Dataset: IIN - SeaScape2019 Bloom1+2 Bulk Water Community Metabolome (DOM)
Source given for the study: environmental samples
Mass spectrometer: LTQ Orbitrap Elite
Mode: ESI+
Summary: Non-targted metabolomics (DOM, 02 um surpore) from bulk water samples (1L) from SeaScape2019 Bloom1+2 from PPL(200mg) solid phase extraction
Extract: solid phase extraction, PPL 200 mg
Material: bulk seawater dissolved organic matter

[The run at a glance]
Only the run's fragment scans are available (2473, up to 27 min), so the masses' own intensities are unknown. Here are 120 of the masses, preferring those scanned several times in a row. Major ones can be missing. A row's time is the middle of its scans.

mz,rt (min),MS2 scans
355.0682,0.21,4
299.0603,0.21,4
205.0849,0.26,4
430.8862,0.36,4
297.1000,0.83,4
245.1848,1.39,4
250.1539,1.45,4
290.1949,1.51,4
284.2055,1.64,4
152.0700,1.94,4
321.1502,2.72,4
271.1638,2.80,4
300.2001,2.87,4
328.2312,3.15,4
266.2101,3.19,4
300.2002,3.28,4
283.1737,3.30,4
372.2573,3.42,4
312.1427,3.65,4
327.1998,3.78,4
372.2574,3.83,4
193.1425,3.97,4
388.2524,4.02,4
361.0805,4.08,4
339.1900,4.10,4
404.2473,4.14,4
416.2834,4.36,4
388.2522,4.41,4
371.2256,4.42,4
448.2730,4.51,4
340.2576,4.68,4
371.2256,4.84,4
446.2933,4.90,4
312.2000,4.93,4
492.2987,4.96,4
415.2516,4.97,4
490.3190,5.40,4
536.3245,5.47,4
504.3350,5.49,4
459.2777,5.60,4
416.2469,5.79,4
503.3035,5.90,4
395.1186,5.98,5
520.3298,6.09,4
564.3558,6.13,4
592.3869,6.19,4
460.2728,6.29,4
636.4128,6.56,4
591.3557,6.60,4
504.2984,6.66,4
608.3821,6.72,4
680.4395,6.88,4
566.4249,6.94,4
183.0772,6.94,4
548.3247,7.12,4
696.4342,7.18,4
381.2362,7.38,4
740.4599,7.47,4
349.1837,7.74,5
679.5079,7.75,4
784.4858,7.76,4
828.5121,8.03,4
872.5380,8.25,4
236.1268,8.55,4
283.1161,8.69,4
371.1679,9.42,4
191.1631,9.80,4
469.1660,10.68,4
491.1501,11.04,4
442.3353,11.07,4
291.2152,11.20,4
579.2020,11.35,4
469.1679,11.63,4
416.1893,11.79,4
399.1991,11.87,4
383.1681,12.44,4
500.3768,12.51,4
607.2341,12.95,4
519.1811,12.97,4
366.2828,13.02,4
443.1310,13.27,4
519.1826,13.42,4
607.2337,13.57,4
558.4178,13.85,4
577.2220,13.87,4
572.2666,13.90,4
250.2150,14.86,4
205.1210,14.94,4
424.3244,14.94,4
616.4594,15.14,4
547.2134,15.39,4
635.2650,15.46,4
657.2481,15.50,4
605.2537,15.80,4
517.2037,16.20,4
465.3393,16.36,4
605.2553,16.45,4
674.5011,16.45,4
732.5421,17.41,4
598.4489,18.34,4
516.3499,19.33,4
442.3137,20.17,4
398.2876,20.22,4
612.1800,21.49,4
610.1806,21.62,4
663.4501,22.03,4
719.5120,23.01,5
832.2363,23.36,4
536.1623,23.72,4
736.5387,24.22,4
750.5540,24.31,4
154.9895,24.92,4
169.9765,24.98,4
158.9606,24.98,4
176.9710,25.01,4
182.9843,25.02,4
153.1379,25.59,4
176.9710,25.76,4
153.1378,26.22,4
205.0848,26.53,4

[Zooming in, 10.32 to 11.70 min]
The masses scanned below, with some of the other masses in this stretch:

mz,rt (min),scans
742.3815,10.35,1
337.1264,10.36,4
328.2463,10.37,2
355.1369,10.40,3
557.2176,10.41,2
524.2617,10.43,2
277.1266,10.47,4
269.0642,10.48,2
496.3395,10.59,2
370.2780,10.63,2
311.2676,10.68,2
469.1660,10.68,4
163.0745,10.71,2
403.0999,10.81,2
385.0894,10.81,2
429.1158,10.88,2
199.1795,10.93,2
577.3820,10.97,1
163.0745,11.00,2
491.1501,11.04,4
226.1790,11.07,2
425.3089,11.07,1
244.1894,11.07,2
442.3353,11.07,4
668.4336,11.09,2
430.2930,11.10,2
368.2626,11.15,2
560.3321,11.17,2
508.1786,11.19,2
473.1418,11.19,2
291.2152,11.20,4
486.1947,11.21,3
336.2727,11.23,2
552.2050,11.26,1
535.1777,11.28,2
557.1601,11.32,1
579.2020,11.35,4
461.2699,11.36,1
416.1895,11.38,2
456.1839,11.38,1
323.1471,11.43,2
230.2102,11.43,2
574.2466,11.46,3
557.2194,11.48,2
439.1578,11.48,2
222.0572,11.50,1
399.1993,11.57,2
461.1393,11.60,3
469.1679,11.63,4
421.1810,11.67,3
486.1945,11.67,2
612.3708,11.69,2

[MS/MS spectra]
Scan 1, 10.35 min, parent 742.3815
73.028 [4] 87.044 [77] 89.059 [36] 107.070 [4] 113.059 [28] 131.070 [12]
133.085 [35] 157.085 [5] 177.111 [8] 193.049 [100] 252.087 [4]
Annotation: C33H60NO17+; most likely C33H56O17 as [M+NH4]+. No structure assigned. (p = 0.83).
Peak assignments: 73.028 C3H5O2+ | 87.044 C4H7O2+ | 89.059 C4H9O2+ | 107.070 C4H11O3+ | 113.059 C6H9O2+ | 131.070 C6H11O3+ | 133.085 C6H13O3+ | 157.085 C8H13O3+ | 177.111 C8H17O4+ | 193.049 C10H9O4+ | 252.087 C12H14NO5+

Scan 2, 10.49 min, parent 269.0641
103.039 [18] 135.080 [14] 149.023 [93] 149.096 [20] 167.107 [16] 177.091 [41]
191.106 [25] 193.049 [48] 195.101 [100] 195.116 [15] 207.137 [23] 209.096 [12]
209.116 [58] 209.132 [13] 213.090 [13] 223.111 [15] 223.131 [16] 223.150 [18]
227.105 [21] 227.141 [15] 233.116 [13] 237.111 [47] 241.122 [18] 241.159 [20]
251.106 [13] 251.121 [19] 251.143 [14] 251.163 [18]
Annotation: C12H13O7+; most likely C12H12O7 as [M+H]+. No structure assigned.

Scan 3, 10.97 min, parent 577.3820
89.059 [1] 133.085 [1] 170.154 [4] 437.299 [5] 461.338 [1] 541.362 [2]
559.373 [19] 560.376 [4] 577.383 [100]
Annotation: Tentative composition C32H53N2O7+. (p = 0.66).
Peak assignments: 170.154 C10H20NO+ | 437.299 C24H41N2O5+ | 541.362 C32H49N2O5+ (loss of 2 H2O) | 559.373 C32H51N2O6+ (loss of H2O) | 577.383 C32H53N2O7+ (precursor)

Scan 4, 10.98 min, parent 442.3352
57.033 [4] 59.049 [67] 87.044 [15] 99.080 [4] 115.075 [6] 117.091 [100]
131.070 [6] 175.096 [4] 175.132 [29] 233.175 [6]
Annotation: Likely PPG (7), CC(O)COC(C)COC(C)COC(C)COC(C)COC(C)COC(C)CO (C21H44O8, [M+NH4]+). (p = 0.85). Likely class: Organooxygen compounds.
Ranked candidates for C21H44O8 [M+NH4]+: 0.85 PPG (7), CC(O)COC(C)COC(C)COC(C)COC(C)COC(C)COC(C)CO | 0.03 CC(O)COCC(C)OCC(C)OCC(C)OCC(C)OCC(C)OCC(C)O | 0.12 none of these
Peak assignments: 57.033 C3H5O+ | 59.049 C3H7O+ | 87.044 C4H7O2+ | 99.080 C6H11O+ | 115.075 C6H11O2+ | 117.091 C6H13O2+ | 131.070 C6H11O3+ | 175.096 C8H15O4+ | 175.132 C9H19O3+ | 233.175 C12H25O4+

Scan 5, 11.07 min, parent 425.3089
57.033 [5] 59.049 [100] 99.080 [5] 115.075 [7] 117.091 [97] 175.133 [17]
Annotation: Elutes with scan 4, and the two masses fit one molecule, C21H44O8, as [M+NH4]+ there and [M+H]+ here. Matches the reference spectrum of PPG (7). Formula C21H44O8, ion [M+H]+, structure CC(COC(C)COC(C)CO)OCC(C)OCC(C)OCC(C)OCC(C)O.
Peak assignments: 57.033 C3H5O+ | 59.049 C3H7O+ | 99.080 C6H11O+ | 115.075 C6H11O2+ | 117.091 C6H13O2+ | 175.133 C9H19O3+

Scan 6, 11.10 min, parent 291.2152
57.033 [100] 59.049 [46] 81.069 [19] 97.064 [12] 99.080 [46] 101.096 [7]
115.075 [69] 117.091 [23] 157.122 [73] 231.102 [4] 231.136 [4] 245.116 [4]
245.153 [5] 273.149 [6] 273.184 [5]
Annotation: [M+H]+ of C15H30O5; a weak lead is C=CCOCC(C)OCC(C)OCC(C)OCC(C)O or something close to it. (p = 0.51).
Ranked candidates for C15H30O5 [M+H]+: 0.40 C=CCOCC(C)OCC(C)OCC(C)OCC(C)O | 0.18 2-[2-[2-(2-prop-2-enoxypropoxy)propoxy]propoxy]propan-1-ol, C=CCOC(C)COC(C)COC(C)COC(C)CO | 0.42 none of these
Peak assignments: 57.033 C3H5O+ | 59.049 C3H7O+ | 81.069 C6H9+ | 97.064 C6H9O+ | 99.080 C6H11O+ | 101.096 C6H13O+ | 115.075 C6H11O2+ | 117.091 C6H13O2+ | 157.122 C9H17O2+

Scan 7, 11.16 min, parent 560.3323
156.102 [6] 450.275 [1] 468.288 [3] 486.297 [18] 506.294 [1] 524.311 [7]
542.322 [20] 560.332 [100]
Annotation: Losses from the precursor: H2O to 542.322. By mass alone: 156.102 C8H14NO2+. Ranked ion formulas (unconfirmed): C33H47NNaO5+, score 0.12. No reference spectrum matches.

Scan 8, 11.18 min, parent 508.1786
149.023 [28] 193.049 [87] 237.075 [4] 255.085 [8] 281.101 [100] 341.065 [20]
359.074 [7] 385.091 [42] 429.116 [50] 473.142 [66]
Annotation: [M+NH4]+ of C24H26O11; a weak lead is O=C(OCCO)c1ccc(C(=O)OCCOC(=O)c2ccc(C(=O)OCCOCCO)cc2)cc1 or something close to it. (p = 0.51).
Ranked candidates for C24H26O11 [M+NH4]+: 0.14 O=C(OCCO)c1ccc(C(=O)OCCOC(=O)c2ccc(C(=O)OCCOCCO)cc2)cc1 | 0.86 none of these
Peak assignments: 149.023 C8H5O3+ | 193.049 C10H9O4+ | 237.075 C12H13O5+ | 255.085 C12H15O6+ | 281.101 C14H17O6+ | 359.074 C18H15O8+ | 429.116 C22H21O9+ | 473.142 C24H25O10+ (loss of H2O + NH3)

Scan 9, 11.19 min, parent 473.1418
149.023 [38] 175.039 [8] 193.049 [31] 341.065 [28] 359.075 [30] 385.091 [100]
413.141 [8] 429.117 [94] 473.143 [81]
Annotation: Appears at about the same time as scan 8, and the two masses fit one molecule, C24H26O11, as [M+NH4]+ there and [M+H-H2O]+ here. From this scan alone: [M+H]+ of C24H24O10; a weak lead is O=C1OCCOCCOC(=O)c2cccc(c2)C(=O)OCCOCCOC(=O)c2cccc1c2 or something close to it. (p = 0.52). Likely class: Carboxylic acids and derivatives.
Peak assignments: 149.023 C8H5O3+ | 175.039 C10H7O3+ | 193.049 C10H9O4+ | 341.065 C18H13O7+ | 359.075 C18H15O8+ | 385.091 C20H17O8+ (loss of C4H8O2) | 429.117 C22H21O9+ (loss of C2H4O) | 473.143 C24H25O10+ (precursor)

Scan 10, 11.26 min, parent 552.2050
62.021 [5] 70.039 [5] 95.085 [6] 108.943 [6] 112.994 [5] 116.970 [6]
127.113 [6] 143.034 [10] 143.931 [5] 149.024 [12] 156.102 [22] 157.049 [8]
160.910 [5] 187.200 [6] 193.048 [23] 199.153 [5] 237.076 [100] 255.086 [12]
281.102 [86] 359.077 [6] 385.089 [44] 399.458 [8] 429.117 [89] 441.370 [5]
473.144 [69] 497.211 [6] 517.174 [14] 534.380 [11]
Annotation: By mass alone: 157.049 C7H9O4+, 95.085 C7H11+. No confident formula. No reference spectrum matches.

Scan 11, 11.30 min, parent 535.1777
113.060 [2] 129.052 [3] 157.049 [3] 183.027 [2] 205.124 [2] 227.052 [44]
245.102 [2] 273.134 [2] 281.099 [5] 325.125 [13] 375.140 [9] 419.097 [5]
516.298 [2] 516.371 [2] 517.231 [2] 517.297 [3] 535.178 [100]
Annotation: Tentative composition C24H32NaO12+. (p = 0.53).
Peak assignments: 113.060 C6H9O2+ | 129.052 C4H10NaO3+ | 157.049 C7H9O4+ | 183.027 C8H7O5+ | 227.052 C8H12NaO6+ | 245.102 C11H17O6+ | 281.099 C12H18NaO6+ | 325.125 C14H22NaO7+ | 375.140 C18H24NaO7+ | 535.178 C24H32NaO12+ (precursor)

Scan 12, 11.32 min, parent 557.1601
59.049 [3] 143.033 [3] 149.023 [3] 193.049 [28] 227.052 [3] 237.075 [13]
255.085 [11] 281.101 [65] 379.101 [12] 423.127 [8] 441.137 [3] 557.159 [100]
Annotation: Tentative composition C26H30NaO12+. (p = 0.67).
Ranked candidates for C26H30O12 [M+Na]+: 0.09 O=C(OCCOCCO)c1ccc(C(=O)OCCOC(=O)c2ccc(C(=O)OCCOCCO)cc2)cc1 (in silico) | 0.07 O=C(OCCO)c1ccc(C(=O)OCCOCCOC(=O)c2ccc(C(=O)OCCOCCO)cc2)cc1 (in silico) | 0.84 none of these
Peak assignments: 59.049 C3H7O+ | 143.033 C6H7O4+ | 149.023 C8H5O3+ | 193.049 C10H9O4+ | 227.052 C8H12NaO6+ | 237.075 C12H13O5+ | 255.085 C12H15O6+ | 281.101 C14H17O6+ | 379.101 C18H19O9+ | 423.127 C20H23O10+ | 557.159 C26H30NaO12+ (precursor)

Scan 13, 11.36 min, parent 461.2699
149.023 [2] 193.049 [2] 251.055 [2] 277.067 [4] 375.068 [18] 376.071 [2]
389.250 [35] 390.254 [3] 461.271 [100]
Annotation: C21H42NaO9+; most likely C21H42O9 as [M+Na]+. No structure assigned. A better scan would help confirm this. (p = 0.90).
Ranked candidates for C21H42O9 [M+Na]+: 0.36 CCCCCCOCCOCCOCCOCCOCCOCCOCCC(=O)O | 0.64 none of these
Peak assignments: 149.023 C8H5O3+ | 193.049 C10H9O4+ | 389.250 C18H38NaO7+ (loss of C3H4O2) | 461.271 C21H42NaO9+ (precursor)

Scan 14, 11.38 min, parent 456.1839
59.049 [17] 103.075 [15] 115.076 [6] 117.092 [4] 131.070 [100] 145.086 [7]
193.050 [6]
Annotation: C21H30NO10+; most likely C21H26O10 as [M+NH4]+. No structure assigned. This ion alone may not settle the call. (p = 0.78).
Peak assignments: 59.049 C3H7O+ | 103.075 C5H11O2+ | 115.076 C6H11O2+ | 131.070 C6H11O3+ | 145.086 C7H13O3+

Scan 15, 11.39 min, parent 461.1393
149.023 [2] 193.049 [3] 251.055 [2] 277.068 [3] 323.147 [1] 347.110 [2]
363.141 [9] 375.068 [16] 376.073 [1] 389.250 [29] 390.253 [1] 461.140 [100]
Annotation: C21H26NaO10+; most likely C21H26O10 as [M+Na]+. No structure assigned.

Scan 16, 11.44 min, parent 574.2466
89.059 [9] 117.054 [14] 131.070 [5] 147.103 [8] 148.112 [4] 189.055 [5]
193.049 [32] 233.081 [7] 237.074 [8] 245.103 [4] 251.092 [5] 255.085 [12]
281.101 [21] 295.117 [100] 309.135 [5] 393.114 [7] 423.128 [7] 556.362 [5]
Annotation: C26H40NO13+; most likely C26H36O13 as [M+NH4]+. No structure assigned. (p = 0.90).
Peak assignments: 89.059 C4H9O2+ | 117.054 C5H9O3+ | 131.070 C6H11O3+ | 193.049 C10H9O4+ | 233.081 C13H13O4+ | 237.074 C12H13O5+ | 255.085 C12H15O6+ | 281.101 C14H17O6+ | 295.117 C15H19O6+

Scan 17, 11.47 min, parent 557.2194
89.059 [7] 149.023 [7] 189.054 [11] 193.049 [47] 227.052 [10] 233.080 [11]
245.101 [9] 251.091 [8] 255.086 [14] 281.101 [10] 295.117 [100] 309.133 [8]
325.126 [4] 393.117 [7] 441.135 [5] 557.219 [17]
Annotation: Appears at about the same time as scan 16, and together they fit one molecule, C26H36O13, as [M+NH4]+ there and [M+H]+ here. The ion is then C26H37O13+.
Peak assignments: 89.059 C4H9O2+ | 149.023 C8H5O3+ | 189.054 C11H9O3+ | 193.049 C10H9O4+ | 233.080 C13H13O4+ | 245.101 C11H17O6+ | 251.091 C13H15O5+ | 255.086 C12H15O6+ | 281.101 C14H17O6+ | 295.117 C15H19O6+ | 309.133 C16H21O6+ | 325.126 C16H21O7+ | 393.117 C19H21O9+ | 557.219 C26H37O13+ (precursor)

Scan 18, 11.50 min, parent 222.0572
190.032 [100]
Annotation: Likely methyl 3-(1,3-benzothiazol-2-yl)propanoate, COC(=O)CCc1nc2ccccc2s1 (C11H11NO2S, [M+H]+). (p = 0.72). Likely class: Benzothiazoles.
Ranked candidates for C11H11NO2S [M+H]+: 0.72 methyl 3-(1,3-benzothiazol-2-yl)propanoate, COC(=O)CCc1nc2ccccc2s1 | 0.28 none of these
Peak assignments: 190.032 C10H8NOS+ (loss of CH4O)

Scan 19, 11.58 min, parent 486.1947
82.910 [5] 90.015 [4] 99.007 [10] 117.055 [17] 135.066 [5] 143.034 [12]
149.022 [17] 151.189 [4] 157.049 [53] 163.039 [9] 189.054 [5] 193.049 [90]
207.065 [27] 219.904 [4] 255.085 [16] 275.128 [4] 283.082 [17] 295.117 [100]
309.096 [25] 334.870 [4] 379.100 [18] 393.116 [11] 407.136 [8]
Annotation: C22H32NO11+; most likely C22H28O11 as [M+NH4]+. No structure assigned. (p = 0.88).
Peak assignments: 99.007 C4H3O3+ | 117.055 C5H9O3+ | 143.034 C6H7O4+ | 149.022 C8H5O3+ | 157.049 C7H9O4+ | 163.039 C9H7O3+ | 189.054 C11H9O3+ | 193.049 C10H9O4+ | 207.065 C11H11O4+ | 255.085 C12H15O6+ | 295.117 C15H19O6+ | 309.096 C15H17O7+ | 393.116 C19H21O9+

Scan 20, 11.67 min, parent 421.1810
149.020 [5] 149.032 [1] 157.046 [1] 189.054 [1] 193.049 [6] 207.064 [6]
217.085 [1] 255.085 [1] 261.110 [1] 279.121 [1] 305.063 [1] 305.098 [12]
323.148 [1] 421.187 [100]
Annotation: Ranked ion formulas (unconfirmed): C20H30NaO8+, score 0.67. The first would be C20H30O8 as [M+Na]+. Under C20H30NaO8+: assigned ions: 323.148 C17H23O6+, 305.098 C14H18NaO6+, 305.063 C13H14NaO7+, 279.121 C15H19O5+, 261.110 C15H17O4+, 255.085 C12H15O6+, 217.085 C13H13O3+, 207.064 C11H11O4+, 193.049 C10H9O4+, 189.054 C11H9O3+, 157.046 C5H10NaO4+, 149.020 C6H6NaO3+. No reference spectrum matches.

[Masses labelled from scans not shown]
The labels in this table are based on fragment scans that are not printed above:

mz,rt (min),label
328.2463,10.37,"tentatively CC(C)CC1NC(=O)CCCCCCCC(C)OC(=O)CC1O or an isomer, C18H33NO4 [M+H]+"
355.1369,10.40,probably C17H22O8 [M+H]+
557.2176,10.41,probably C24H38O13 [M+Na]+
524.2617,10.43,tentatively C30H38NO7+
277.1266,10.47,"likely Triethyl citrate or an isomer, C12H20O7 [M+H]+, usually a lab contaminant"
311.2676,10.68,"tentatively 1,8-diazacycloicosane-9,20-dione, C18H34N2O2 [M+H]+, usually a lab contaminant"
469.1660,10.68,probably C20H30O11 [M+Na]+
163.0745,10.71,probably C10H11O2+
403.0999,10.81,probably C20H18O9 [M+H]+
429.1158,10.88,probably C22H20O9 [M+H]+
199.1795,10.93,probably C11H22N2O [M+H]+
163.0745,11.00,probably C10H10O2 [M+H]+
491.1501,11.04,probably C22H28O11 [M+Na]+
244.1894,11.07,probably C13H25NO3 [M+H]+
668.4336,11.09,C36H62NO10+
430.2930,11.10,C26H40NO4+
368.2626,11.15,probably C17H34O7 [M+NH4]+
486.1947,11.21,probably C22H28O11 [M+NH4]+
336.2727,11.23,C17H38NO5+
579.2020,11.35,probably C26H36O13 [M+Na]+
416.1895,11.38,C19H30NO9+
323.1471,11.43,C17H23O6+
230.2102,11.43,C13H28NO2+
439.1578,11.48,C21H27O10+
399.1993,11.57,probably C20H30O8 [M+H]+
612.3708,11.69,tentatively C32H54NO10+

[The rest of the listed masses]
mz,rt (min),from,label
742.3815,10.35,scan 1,"probably C33H56O17 [M+NH4]+, in a PEG-type series, so probably a contaminant"
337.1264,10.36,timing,probably [M+H-H2O]+ of the molecule that gives 355.1369 (C17H22O8)
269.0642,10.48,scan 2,probably C12H12O7 [M+H]+
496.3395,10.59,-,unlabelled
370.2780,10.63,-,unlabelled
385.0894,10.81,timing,probably [M+H-H2O]+ of the molecule that gives 403.0999 (C20H18O9)
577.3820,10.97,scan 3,tentatively C32H53N2O7+
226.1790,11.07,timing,probably [M+H-H2O]+ of the molecule that gives 244.1894 (C13H25NO3)
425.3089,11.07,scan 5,"putatively PPG (7), C21H44O8 [M+H]+, usually a lab contaminant"
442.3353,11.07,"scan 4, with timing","probably [M+NH4]+ of the molecule that gives 425.3089 (putatively PPG (7)), usually a lab contaminant"
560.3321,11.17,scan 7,unlabelled
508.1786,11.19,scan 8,"tentatively O=C(OCCO)c1ccc(C(=O)OCCOC(=O)c2ccc(C(=O)OCCOCCO)cc2)cc1 or an isomer, C24H26O11 [M+NH4]+, usually a lab contaminant"
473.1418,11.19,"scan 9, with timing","tentatively O=C1OCCOCCOC(=O)c2cccc(c2)C(=O)OCCOCCOC(=O)c2cccc1c2 or an isomer, C24H24O10 [M+H]+, usually a lab contaminant, though it may just be [M+H-H2O]+ of the molecule that gives 508.1786 (C24H26O11), usually a lab contaminant"
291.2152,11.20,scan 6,"tentatively C=CCOCC(C)OCC(C)OCC(C)OCC(C)O or an isomer, C15H30O5 [M+H]+, usually a lab contaminant"
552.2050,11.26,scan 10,unlabelled
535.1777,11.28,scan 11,tentatively C24H32NaO12+
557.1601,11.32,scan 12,tentatively C26H30NaO12+
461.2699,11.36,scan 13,probably C21H42O9 [M+Na]+
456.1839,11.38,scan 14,probably C21H26O10 [M+NH4]+
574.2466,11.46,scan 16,probably C26H36O13 [M+NH4]+
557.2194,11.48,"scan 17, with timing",probably [M+H]+ of the molecule that gives 574.2466 (C26H36O13)
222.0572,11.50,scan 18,"likely methyl 3-(1,3-benzothiazol-2-yl)propanoate, C11H11NO2S [M+H]+"
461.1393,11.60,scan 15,probably C21H26O10 [M+Na]+
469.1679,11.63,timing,probably [M+H]+ of the molecule that gives 486.1945 (C22H28O11)
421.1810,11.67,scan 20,unlabelled
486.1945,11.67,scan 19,probably C22H28O11 [M+NH4]+

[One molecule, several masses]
- At 10.40 min, 2 masses probably come from one molecule, C17H22O8: 355.1369 [M+H]+ and 337.1264 [M+H-H2O]+.
- At 10.81 min, 2 masses probably come from one molecule, C20H18O9: 403.0999 [M+H]+ and 385.0894 [M+H-H2O]+.
- At 11.07 min, 2 masses probably come from one molecule, putatively PPG (7) (C21H44O8), usually a lab contaminant: 425.3089 [M+H]+ and 442.3353 [M+NH4]+.
- At 11.07 min, 2 masses probably come from one molecule, C13H25NO3: 244.1894 [M+H]+ and 226.1790 [M+H-H2O]+.
- At 11.46 min, 2 masses probably come from one molecule, C26H36O13: 574.2466 [M+NH4]+ and 557.2194 [M+H]+.
- At 11.67 min, 2 masses probably come from one molecule, C22H28O11: 486.1945 [M+NH4]+ and 469.1679 [M+H]+.